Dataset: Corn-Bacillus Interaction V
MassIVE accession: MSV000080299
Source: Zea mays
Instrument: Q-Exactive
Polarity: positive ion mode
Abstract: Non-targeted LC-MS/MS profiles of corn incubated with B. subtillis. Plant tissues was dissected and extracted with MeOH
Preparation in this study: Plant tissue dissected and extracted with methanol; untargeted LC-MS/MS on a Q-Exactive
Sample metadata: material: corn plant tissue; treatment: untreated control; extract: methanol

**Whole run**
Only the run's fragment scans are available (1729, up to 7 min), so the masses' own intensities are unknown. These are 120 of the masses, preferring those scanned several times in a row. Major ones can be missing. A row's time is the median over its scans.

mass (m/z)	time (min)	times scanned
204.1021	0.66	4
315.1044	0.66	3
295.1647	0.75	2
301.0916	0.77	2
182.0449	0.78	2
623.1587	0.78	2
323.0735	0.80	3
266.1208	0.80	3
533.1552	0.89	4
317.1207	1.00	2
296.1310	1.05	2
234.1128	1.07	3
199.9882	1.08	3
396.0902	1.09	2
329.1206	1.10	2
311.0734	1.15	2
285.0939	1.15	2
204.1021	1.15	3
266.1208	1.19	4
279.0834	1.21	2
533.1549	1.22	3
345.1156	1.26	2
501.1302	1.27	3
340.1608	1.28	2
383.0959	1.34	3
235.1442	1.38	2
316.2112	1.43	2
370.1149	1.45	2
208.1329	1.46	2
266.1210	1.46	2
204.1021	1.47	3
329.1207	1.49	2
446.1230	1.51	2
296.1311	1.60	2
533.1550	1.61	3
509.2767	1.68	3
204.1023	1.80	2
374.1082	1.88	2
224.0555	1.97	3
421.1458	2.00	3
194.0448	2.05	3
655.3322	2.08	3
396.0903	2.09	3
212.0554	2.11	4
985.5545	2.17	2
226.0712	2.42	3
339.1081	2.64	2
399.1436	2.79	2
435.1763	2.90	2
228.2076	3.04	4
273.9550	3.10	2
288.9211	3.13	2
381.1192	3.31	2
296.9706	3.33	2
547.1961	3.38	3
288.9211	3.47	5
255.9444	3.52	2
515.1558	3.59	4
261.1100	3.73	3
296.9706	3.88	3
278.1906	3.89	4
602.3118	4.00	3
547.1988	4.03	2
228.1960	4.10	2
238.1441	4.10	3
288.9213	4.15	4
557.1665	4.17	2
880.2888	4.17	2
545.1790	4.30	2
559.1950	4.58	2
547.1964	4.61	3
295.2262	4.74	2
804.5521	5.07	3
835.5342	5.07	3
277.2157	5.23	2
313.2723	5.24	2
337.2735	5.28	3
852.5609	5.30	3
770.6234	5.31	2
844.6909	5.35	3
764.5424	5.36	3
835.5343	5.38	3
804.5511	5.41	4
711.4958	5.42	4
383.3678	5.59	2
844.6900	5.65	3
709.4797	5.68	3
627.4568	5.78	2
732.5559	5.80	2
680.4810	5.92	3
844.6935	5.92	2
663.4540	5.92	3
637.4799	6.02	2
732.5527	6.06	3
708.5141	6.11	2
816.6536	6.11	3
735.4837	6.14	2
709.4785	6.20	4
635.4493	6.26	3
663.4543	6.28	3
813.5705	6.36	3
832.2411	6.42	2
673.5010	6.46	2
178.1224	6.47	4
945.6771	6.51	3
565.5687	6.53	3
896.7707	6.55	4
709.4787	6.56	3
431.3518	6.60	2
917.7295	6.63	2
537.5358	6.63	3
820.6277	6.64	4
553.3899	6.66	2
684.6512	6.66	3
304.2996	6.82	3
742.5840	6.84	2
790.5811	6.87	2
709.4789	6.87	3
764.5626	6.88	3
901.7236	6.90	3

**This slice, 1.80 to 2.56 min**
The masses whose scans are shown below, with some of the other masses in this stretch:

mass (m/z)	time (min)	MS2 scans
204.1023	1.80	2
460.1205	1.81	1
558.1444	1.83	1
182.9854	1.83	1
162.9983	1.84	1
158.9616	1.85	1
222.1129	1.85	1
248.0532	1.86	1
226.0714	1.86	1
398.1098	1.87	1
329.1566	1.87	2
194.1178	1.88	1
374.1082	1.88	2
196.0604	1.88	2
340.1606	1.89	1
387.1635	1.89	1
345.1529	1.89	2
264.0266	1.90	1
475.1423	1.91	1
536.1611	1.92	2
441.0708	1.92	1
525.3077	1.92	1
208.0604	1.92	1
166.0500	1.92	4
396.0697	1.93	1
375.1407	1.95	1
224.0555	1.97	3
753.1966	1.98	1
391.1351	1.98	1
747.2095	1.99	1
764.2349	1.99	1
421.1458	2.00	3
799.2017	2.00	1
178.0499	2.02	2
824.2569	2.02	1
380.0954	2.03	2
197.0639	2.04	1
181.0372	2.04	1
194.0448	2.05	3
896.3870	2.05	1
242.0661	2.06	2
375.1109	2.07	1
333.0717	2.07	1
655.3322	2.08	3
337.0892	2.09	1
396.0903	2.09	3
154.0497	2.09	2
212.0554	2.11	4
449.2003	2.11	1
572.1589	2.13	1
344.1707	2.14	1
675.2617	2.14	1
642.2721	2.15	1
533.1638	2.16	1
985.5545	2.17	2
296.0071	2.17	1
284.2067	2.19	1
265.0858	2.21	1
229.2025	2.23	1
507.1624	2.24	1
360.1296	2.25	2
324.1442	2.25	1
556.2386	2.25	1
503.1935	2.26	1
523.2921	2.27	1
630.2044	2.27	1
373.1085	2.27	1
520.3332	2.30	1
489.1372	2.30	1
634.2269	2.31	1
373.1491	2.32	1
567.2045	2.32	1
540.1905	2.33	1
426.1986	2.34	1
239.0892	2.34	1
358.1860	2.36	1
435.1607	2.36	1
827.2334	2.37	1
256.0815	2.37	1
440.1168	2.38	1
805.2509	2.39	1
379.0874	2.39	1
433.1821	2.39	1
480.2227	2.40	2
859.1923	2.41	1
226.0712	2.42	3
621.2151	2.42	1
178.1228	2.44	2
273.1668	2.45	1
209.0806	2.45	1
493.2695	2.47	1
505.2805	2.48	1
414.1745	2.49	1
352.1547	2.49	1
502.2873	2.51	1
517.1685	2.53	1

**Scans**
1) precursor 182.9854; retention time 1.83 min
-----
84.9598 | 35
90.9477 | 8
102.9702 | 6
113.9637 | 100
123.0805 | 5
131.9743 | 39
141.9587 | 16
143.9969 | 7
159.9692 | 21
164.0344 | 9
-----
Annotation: Likely inorganic or metal-containing ion.

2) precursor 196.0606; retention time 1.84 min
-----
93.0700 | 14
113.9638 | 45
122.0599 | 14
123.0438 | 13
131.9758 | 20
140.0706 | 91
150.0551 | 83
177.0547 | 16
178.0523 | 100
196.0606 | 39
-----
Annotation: Likely formula C9H9NO4 ([M+H]+, ion C9H10NO4+).

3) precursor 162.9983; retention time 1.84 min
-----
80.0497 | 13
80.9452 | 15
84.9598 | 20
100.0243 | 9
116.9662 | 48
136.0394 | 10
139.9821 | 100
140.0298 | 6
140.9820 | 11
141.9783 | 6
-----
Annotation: Likely inorganic or metal-containing ion.

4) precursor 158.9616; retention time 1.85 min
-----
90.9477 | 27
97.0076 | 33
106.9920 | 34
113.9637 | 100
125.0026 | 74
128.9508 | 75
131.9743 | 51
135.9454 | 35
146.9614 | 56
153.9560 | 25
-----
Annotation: Likely salt cluster ion.

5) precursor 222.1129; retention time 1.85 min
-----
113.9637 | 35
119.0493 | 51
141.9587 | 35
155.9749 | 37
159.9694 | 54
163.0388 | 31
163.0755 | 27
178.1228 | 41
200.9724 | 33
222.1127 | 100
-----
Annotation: Best ion formula, uncertain: C12H16NO3+.

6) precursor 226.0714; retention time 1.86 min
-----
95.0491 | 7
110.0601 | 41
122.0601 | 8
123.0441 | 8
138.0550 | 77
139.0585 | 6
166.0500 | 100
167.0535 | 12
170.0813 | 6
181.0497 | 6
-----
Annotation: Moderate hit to HDMBOA, COc1ccc2c(c1)OC(O)C(=O)N2OC; C10H11NO5 as [M+H]+. The formula is firmer than the structure. Belongs to Organoheterocyclic compounds / Benzoxazines.
Fragment ions: 166.0500: C8H8NO3+ (loss of C2H4O2); 138.0550: C7H8NO2+ (loss of C3H4O3); 122.0601: C7H8NO+; 110.0601: C6H8NO+

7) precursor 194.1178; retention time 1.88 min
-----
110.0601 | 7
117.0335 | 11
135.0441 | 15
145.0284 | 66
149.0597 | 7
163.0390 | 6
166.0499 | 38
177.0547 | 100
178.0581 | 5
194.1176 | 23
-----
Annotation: Best ion formula, uncertain: C11H16NO2+. A better scan would help confirm this. Some main peaks are unassigned, so the spectrum may be mixed.

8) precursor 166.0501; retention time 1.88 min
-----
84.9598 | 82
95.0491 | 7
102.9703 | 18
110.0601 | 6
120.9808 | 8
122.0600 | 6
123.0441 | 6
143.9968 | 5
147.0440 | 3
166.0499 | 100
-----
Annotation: Ion formula C8H8NO3+; adduct and structure open. May be an in-source fragment.

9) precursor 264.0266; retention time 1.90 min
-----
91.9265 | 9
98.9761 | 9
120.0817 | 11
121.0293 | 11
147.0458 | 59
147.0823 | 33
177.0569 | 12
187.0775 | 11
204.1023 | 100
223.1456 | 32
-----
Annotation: Elutes with scan 6, and together they fit one molecule, C10H11NO5, as [M+H]+ there and [M+K]+ here. From this scan alone: Formula: undetermined. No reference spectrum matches.

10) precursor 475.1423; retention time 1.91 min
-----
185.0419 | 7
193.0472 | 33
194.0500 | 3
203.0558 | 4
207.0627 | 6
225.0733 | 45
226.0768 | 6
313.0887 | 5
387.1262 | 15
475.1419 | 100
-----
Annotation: Likely formula C18H28O13 ([M+Na]+, ion C18H28NaO13+).
Fragment ions: 475.1419: C18H28NaO13+ (precursor); 387.1262: C15H24NaO10+ (loss of C3H4O3); 313.0887: C12H18NaO8+; 225.0733: C9H14NaO5+; 207.0627: C9H12NaO4+; 203.0558: C8H11O6+; 193.0472: C8H10NaO4+; 185.0419: C6H10NaO5+

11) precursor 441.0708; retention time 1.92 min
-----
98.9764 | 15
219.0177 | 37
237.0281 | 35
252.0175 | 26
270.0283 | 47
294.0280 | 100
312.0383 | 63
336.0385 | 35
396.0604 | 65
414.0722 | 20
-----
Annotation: Likely metal adduct ion.

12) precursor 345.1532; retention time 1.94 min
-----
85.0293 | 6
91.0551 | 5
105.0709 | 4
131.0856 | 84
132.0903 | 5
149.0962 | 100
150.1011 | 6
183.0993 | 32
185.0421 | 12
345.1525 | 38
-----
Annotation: Best ion formula, uncertain: C14H26NaO8+. A better scan would help confirm this.
Fragment ions: 345.1525: C14H26NaO8+ (precursor); 185.0421: C6H10NaO5+; 183.0993: C8H16NaO3+; 149.0962: C10H13O+; 131.0856: C10H11+; 105.0709: C8H9+; 91.0551: C7H7+; 85.0293: C4H5O2+

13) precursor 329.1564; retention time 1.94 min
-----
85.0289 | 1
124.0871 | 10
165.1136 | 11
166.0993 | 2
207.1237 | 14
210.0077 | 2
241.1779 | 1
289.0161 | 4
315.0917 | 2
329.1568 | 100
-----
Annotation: Small ions: 165.1136 C8H13N4+, 124.0871 C6H10N3+, 85.0289 C4H5O2+. Formula: undetermined. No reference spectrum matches.

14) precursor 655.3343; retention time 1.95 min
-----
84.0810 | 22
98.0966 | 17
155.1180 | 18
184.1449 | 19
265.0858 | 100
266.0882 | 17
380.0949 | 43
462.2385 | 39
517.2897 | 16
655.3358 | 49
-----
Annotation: Likely formula C34H46N4O9 ([M+H]+, ion C34H47N4O9+). A better scan would help confirm this.
Fragment ions: 655.3358: C34H47N4O9+ (precursor); 517.2897: C28H41N2O7+; 462.2385: C27H32N3O4+; 265.0858: C17H13O3+; 184.1449: C9H18N3O+; 155.1180: C8H15N2O+; 98.0966: C6H12N+; 84.0810: C5H10N+

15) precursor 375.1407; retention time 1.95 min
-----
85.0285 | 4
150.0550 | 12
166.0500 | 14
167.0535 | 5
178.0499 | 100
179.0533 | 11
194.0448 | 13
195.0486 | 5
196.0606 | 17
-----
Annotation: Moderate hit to HMBOA + O-Hex, COc1ccc2c(c1)OC(OC1OC(CO)C(O)C(O)C1O)C(=O)N2; C15H19NO9 as [M+NH4]+. The formula is firmer than the structure. Compound class: Organooxygen compounds.
Fragment ions: 196.0606: C9H10NO4+; 178.0499: C9H8NO3+; 150.0550: C8H8NO2+; 85.0285: C4H5O2+

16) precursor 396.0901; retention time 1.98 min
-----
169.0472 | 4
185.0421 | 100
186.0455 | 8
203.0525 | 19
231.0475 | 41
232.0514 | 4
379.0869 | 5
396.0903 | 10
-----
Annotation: [M+Na]+ of C15H19NO10; probably DIMBOA + O-Hex, COc1ccc2c(c1)OC(OC1OC(CO)C(O)C(O)C1O)C(=O)N2O or a near isomer.
Fragment ions: 396.0903: C15H19NNaO10+ (precursor); 231.0475: C7H12NaO7+; 203.0525: C6H12NaO6+; 185.0421: C6H10NaO5+

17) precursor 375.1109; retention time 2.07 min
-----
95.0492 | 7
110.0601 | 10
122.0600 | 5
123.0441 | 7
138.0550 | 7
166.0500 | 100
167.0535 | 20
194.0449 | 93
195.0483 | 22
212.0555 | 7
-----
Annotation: Best ion formula, uncertain: C15H20NO10+. What was isolated is the M+1 isotope of that ion.

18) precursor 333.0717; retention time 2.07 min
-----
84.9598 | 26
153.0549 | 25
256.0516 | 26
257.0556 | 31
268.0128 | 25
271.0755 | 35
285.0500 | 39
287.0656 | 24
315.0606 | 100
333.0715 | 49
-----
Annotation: Likely formula C15H12N2O7 ([M+H]+, ion C15H13N2O7+).
Fragment ions: 333.0715: C15H13N2O7+ (precursor); 315.0606: C15H11N2O6+ (loss of H2O); 287.0656: C14H11N2O5+ (loss of CH2O2); 285.0500: C14H9N2O5+ (loss of CH4O2); 257.0556: C13H9N2O4+ (loss of C2H4O3); 153.0549: C8H9O3+

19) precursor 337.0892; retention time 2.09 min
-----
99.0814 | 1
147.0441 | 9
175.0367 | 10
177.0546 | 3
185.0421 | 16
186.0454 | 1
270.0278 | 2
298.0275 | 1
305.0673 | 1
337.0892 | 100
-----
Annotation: Likely formula C14H18O8 ([M+Na]+, ion C14H18NaO8+).
Fragment ions: 337.0892: C14H18NaO8+ (precursor); 185.0421: C6H10NaO5+; 177.0546: C10H9O3+; 175.0367: C8H8NaO3+; 147.0441: C9H7O2+; 99.0814: C6H11O+
Structure candidates for C14H18O8 [M+Na]+, most likely first: COC(=O)c1ccccc1OC1OC(CO)C(O)C(O)C1O 48%; something else 52%

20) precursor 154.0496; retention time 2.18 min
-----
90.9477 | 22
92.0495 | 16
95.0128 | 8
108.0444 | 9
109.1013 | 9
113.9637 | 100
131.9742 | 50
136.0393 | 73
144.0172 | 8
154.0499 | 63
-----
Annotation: Likely formula C7H7NO3 ([M+H]+, ion C7H8NO3+). Some main peaks are unassigned, so the spectrum may be mixed.

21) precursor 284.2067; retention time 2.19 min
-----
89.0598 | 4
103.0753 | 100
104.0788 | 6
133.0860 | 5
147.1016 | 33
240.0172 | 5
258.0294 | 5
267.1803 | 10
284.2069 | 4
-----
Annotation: Likely formula C12H26O6 ([M+NH4]+, ion C12H30NO6+). Likely class: Organooxygen compounds.
Fragment ions: 284.2069: C12H30NO6+ (precursor); 267.1803: C12H27O6+ (loss of NH3); 147.1016: C7H15O3+; 133.0860: C6H13O3+; 103.0753: C5H11O2+; 89.0598: C4H9O2+

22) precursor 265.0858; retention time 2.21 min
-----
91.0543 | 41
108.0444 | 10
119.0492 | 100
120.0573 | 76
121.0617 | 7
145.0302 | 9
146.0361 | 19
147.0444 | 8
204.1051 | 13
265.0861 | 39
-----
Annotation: Ion formula C17H13O3+; adduct and structure open.
Fragment ions: 265.0861: C17H13O3+ (precursor); 147.0444: C9H7O2+; 146.0361: C9H6O2+•; 120.0573: C8H8O+•; 119.0492: C8H7O+; 91.0543: C7H7+

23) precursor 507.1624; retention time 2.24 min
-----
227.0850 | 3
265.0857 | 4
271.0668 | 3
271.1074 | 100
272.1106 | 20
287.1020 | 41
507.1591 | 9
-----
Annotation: Ranked ion formulas (unconfirmed): C23H27N2O11+, score 0.15. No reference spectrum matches.

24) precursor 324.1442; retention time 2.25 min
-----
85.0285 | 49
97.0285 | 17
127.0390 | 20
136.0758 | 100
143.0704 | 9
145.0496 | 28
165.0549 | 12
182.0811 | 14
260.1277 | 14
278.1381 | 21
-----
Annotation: Likely formula C16H21NO6 ([M+H]+, ion C16H22NO6+).
Fragment ions: 278.1381: C15H20NO4+ (loss of CH2O2); 260.1277: C15H18NO3+ (loss of CH2O2 + H2O); 182.0811: C9H12NO3+; 165.0549: C9H9O3+; 145.0496: C6H9O4+; 143.0704: C7H11O3+; 136.0758: C8H10NO+; 127.0390: C6H7O3+; 97.0285: C5H5O2+; 85.0285: C4H5O2+

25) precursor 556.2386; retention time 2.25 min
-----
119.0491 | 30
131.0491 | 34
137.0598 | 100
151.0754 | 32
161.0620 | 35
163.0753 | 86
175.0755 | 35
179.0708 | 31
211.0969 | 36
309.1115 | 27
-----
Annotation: Ion formula C26H38NO12+; adduct and structure open.
Fragment ions: 211.0969: C11H15O4+; 179.0708: C10H11O3+; 175.0755: C11H11O2+; 163.0753: C10H11O2+; 151.0754: C9H11O2+; 137.0598: C8H9O2+; 131.0491: C9H7O+; 119.0491: C8H7O+

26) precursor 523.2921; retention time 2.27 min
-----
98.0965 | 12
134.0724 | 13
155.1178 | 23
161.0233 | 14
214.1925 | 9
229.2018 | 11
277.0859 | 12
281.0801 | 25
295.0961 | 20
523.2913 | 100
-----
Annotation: Likely formula C29H38N4O5 ([M+H]+, ion C29H39N4O5+).
Fragment ions: 523.2913: C29H39N4O5+ (precursor); 295.0961: C18H15O4+; 277.0859: C18H13O3+; 229.2018: C11H25N4O+; 161.0233: C9H5O3+; 155.1178: C8H15N2O+; 134.0724: C9H10O+•; 98.0965: C6H12N+
Structure candidates for C29H38N4O5 [M+H]+, most likely first: Ephedradine B, COc1cc(C2Oc3ccc4cc3C2C(=O)N2CCCCNCCCNC4CC(O)=NCCC2)ccc1O 11%; COc1cc2cc3c1OC(c1ccc(O)cc1)C3C(=O)N1CCCCNCCCNC2CC(=O)NCCC1 6%; COc1ccc(C2Oc3c(O)cc4cc3C2C(=O)N2CCCCNCCCNC4CC(=O)NCCC2)cc1 (in silico) 5%; something else 78%

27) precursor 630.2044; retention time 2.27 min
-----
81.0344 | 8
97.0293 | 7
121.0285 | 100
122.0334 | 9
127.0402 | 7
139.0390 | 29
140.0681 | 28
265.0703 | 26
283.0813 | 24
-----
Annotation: Likely formula C27H32O16 ([M+NH4]+, ion C27H36NO16+).
Fragment ions: 283.0813: C13H15O7+; 265.0703: C13H13O6+; 139.0390: C7H7O3+; 121.0285: C7H5O2+; 97.0293: C5H5O2+; 81.0344: C5H5O+

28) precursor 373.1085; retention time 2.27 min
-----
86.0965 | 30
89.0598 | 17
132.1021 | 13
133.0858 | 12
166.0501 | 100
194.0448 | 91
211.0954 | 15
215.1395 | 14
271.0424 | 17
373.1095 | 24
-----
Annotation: Small ions: 133.0858 C6H13O3+, 132.1021 C6H14NO2+, 89.0598 C4H9O2+, 86.0965 C5H12N+. Formula: undetermined. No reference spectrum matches.

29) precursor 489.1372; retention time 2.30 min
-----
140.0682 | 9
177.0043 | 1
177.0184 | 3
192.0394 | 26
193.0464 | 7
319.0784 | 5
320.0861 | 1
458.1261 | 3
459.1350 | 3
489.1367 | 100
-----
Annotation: Likely formula C22H26O11 ([M+Na]+, ion C22H26NaO11+).
Fragment ions: 489.1367: C22H26NaO11+ (precursor); 319.0784: C14H16NaO7+; 193.0464: C8H10NaO4+; 192.0394: C8H9NaO4+•; 177.0184: C9H5O4+

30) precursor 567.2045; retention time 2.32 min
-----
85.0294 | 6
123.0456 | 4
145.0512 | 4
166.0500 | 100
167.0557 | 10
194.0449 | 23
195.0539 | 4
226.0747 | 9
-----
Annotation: Likely formula C22H31NO15 ([M+NH4]+, ion C22H35N2O15+). Likely class: Benzoxazines.
Fragment ions: 194.0449: C9H8NO4+; 166.0500: C8H8NO3+; 85.0294: C4H5O2+
Structure candidates for C22H31NO15 [M+NH4]+, most likely first: COc1ccc2c(c1)OC(OC1OC(CO)C(O)C(OC3OC(CO)C(O)C(O)C3O)C1O)C(=O)N2OC (in silico) 7%; COc1ccc2c(c1)OC(OC1OC(COC3OC(CO)C(O)C(O)C3O)C(O)C(O)C1O)C(=O)N2OC (in silico) 5%; COc1ccc2c(c1)OC(OC1OC(CO)C(OC3OC(CO)C(O)C(O)C3O)C(O)C1O)C(=O)N2OC (in silico) 4%; something else 84%

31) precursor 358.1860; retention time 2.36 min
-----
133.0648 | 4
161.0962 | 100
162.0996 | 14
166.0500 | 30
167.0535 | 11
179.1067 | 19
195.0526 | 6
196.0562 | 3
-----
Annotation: Ion formula C17H28NO7+; adduct and structure open.
Fragment ions: 179.1067: C11H15O2+; 166.0500: C8H8NO3+; 161.0962: C11H13O+; 133.0648: C9H9O+

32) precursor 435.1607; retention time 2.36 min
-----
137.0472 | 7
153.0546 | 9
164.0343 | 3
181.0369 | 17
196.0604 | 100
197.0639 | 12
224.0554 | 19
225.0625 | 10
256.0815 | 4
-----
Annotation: Likely formula C17H23NO11 ([M+NH4]+, ion C17H27N2O11+).
Fragment ions: 224.0554: C10H10NO5+; 196.0604: C9H10NO4+; 181.0369: C8H7NO4+•; 153.0546: C8H9O3+
Structure candidates for C17H23NO11 [M+NH4]+, most likely first: HDM2BOA-glucoside, COc1ccc2c(c1OC)OC(OC1OC(CO)C(O)C(O)C1O)C(=O)N2OC 48%; something else 52%

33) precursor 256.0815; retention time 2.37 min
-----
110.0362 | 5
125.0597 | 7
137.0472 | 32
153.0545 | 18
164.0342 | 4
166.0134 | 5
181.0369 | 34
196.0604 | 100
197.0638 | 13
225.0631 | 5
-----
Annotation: Likely formula C11H13NO6 ([M+H]+, ion C11H14NO6+).
Fragment ions: 196.0604: C9H10NO4+ (loss of C2H4O2); 181.0369: C8H7NO4+•; 166.0134: C7H4NO4+ (loss of C4H10O2); 164.0342: C8H6NO3+ (loss of C3H8O3); 153.0545: C8H9O3+; 137.0472: C7H7NO2+•; 125.0597: C7H9O2+

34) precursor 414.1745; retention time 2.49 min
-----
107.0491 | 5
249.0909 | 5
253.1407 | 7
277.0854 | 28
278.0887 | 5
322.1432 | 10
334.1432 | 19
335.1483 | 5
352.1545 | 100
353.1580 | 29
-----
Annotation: Small ions: 107.0491 C7H7O+. Ranked ion formulas (unconfirmed): C23H28NO4S+, score 0.15. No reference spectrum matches.

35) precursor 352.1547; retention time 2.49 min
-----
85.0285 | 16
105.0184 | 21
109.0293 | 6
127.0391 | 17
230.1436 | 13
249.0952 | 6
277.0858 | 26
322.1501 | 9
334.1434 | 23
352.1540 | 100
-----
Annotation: Neutral losses: H2O to 334.1434. Small ions: 127.0391 C6H7O3+, 105.0184 C3H5O4+, 85.0285 C4H5O2+. Formula: undetermined. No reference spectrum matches.

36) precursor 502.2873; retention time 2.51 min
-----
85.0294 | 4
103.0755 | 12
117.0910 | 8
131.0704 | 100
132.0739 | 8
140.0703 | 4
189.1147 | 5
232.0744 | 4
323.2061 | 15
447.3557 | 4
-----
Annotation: Likely formula C21H40O12 ([M+NH4]+, ion C21H44NO12+).
Fragment ions: 323.2061: C15H31O7+; 131.0704: C6H11O3+; 117.0910: C6H13O2+; 103.0755: C5H11O2+; 85.0294: C4H5O2+

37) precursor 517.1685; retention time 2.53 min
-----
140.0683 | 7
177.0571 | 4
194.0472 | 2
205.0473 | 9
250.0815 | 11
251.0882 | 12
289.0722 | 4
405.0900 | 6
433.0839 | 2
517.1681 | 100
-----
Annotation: Likely formula C24H30O11 ([M+Na]+, ion C24H30NaO11+). A better scan would help confirm this.
Fragment ions: 517.1681: C24H30NaO11+ (precursor); 251.0882: C11H16NaO5+; 250.0815: C11H15NaO5+•; 205.0473: C9H10NaO4+

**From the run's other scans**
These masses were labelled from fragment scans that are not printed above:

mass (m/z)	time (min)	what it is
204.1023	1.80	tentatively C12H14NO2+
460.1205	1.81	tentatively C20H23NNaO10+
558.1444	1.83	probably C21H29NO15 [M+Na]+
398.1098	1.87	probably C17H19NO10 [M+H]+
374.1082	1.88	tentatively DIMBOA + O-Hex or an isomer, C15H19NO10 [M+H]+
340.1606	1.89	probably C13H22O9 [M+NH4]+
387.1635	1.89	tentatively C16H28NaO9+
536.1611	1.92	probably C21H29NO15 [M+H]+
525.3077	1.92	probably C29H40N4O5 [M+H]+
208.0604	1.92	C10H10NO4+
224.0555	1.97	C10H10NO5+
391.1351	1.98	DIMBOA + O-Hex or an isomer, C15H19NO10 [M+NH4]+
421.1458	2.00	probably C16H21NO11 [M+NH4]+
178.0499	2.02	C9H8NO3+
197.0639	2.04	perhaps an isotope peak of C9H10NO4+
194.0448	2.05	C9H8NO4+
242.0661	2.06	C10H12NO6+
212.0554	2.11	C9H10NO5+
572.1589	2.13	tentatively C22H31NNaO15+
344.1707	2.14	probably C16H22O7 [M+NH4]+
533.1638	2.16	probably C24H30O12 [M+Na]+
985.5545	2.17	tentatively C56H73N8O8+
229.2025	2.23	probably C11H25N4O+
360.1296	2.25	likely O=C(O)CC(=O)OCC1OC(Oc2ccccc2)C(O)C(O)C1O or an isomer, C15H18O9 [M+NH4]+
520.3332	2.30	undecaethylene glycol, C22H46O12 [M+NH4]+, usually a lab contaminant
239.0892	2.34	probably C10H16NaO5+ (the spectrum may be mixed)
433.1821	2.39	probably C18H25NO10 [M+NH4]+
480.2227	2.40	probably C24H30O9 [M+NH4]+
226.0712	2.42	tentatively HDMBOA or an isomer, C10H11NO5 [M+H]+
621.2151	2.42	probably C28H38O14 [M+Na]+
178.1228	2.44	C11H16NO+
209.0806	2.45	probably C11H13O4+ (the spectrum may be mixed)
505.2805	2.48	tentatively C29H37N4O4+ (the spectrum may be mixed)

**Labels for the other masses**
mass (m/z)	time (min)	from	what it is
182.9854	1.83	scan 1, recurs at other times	probably an inorganic or metal-containing ion (perhaps background, or a peak's tail)
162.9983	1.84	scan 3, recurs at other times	probably an inorganic or metal-containing ion (perhaps background, or a peak's tail)
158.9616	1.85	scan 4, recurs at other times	probably a salt cluster ion (perhaps background, or a peak's tail)
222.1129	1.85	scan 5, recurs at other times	tentatively C12H16NO3+ (perhaps background, or a peak's tail)
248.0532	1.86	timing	probably [M+Na]+ of the molecule that gives 226.0714 (tentatively HDMBOA or an isomer)
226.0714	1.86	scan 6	tentatively HDMBOA or an isomer, C10H11NO5 [M+H]+
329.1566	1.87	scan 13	unknown
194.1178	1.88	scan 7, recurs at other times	tentatively C11H16NO2+ (the spectrum may be mixed) (perhaps background, or a peak's tail)
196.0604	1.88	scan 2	probably C9H9NO4 [M+H]+
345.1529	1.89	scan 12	tentatively C14H26NaO8+
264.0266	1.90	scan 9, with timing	probably [M+K]+ of the molecule that gives 226.0714 (tentatively HDMBOA or an isomer)
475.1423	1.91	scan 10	probably C18H28O13 [M+Na]+
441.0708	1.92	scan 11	probably a metal adduct ion
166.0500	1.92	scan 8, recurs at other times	probably C8H8NO3+ (perhaps background, or a peak's tail)
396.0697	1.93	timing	probably [M+K]+ of the molecule that gives 375.1407 (tentatively HMBOA + O-Hex or an isomer)
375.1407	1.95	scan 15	tentatively HMBOA + O-Hex or an isomer, C15H19NO9 [M+NH4]+
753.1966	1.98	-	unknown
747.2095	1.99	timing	probably [2M+H]+ of the molecule that gives 391.1351 (DIMBOA + O-Hex or an isomer)
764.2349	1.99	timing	probably [2M+NH4]+ of the molecule that gives 391.1351 (DIMBOA + O-Hex or an isomer)
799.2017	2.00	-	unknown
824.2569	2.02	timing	probably [2M+NH4]+ of the molecule that gives 421.1458 (C16H21NO11)
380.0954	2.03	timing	probably [M+Na]+ of the molecule that gives 375.1407 (tentatively HMBOA + O-Hex or an isomer)
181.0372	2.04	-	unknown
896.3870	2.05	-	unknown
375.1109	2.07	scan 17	perhaps an isotope peak of C15H20NO10+
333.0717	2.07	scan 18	probably C15H12N2O7 [M+H]+
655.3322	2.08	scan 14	probably C34H46N4O9 [M+H]+
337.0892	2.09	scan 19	probably C14H18O8 [M+Na]+
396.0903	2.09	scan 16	likely DIMBOA + O-Hex or an isomer, C15H19NO10 [M+Na]+
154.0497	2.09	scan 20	probably C7H7NO3 [M+H]+ (the spectrum may be mixed)
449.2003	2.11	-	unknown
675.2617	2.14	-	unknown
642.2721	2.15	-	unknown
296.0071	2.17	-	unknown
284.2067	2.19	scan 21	probably C12H26O6 [M+NH4]+
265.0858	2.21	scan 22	C17H13O3+
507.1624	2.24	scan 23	unknown
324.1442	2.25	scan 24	probably C16H21NO6 [M+H]+
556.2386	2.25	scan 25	C26H38NO12+
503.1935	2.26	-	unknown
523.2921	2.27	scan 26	probably C29H38N4O5 [M+H]+
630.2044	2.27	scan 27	probably C27H32O16 [M+NH4]+
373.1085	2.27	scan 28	unknown
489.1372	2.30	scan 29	probably C22H26O11 [M+Na]+
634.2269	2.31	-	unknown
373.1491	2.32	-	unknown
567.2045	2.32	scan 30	probably C22H31NO15 [M+NH4]+
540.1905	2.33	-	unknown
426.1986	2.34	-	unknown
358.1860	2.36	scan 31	C17H28NO7+
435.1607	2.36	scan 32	probably C17H23NO11 [M+NH4]+
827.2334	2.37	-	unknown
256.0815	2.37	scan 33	probably C11H13NO6 [M+H]+
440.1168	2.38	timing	probably [M+Na]+ of the molecule that gives 435.1607 (C17H23NO11)
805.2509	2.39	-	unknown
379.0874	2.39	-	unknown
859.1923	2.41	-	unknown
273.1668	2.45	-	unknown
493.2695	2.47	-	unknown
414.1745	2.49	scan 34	unknown
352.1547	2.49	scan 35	unknown
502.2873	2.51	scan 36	probably C21H40O12 [M+NH4]+
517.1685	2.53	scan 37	probably C24H30O11 [M+Na]+

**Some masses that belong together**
- At 1.86 min, 3 masses probably come from one molecule, tentatively HDMBOA or an isomer (C10H11NO5): 226.0714 [M+H]+, 248.0532 [M+Na]+ and 264.0266 [M+K]+.
- At 1.95 min, 3 masses probably come from one molecule, tentatively HMBOA + O-Hex or an isomer (C15H19NO9): 375.1407 [M+NH4]+, 380.0954 [M+Na]+ and 396.0697 [M+K]+.
- At 1.98 min, 3 masses probably come from one molecule, DIMBOA + O-Hex or an isomer (C15H19NO10): 391.1351 [M+NH4]+, 747.2095 [2M+H]+ and 764.2349 [2M+NH4]+.
- At 2.00 min, 2 masses probably come from one molecule, C16H21NO11: 421.1458 [M+NH4]+ and 824.2569 [2M+NH4]+.
- At 2.36 min, 2 masses probably come from one molecule, C17H23NO11: 435.1607 [M+NH4]+ and 440.1168 [M+Na]+.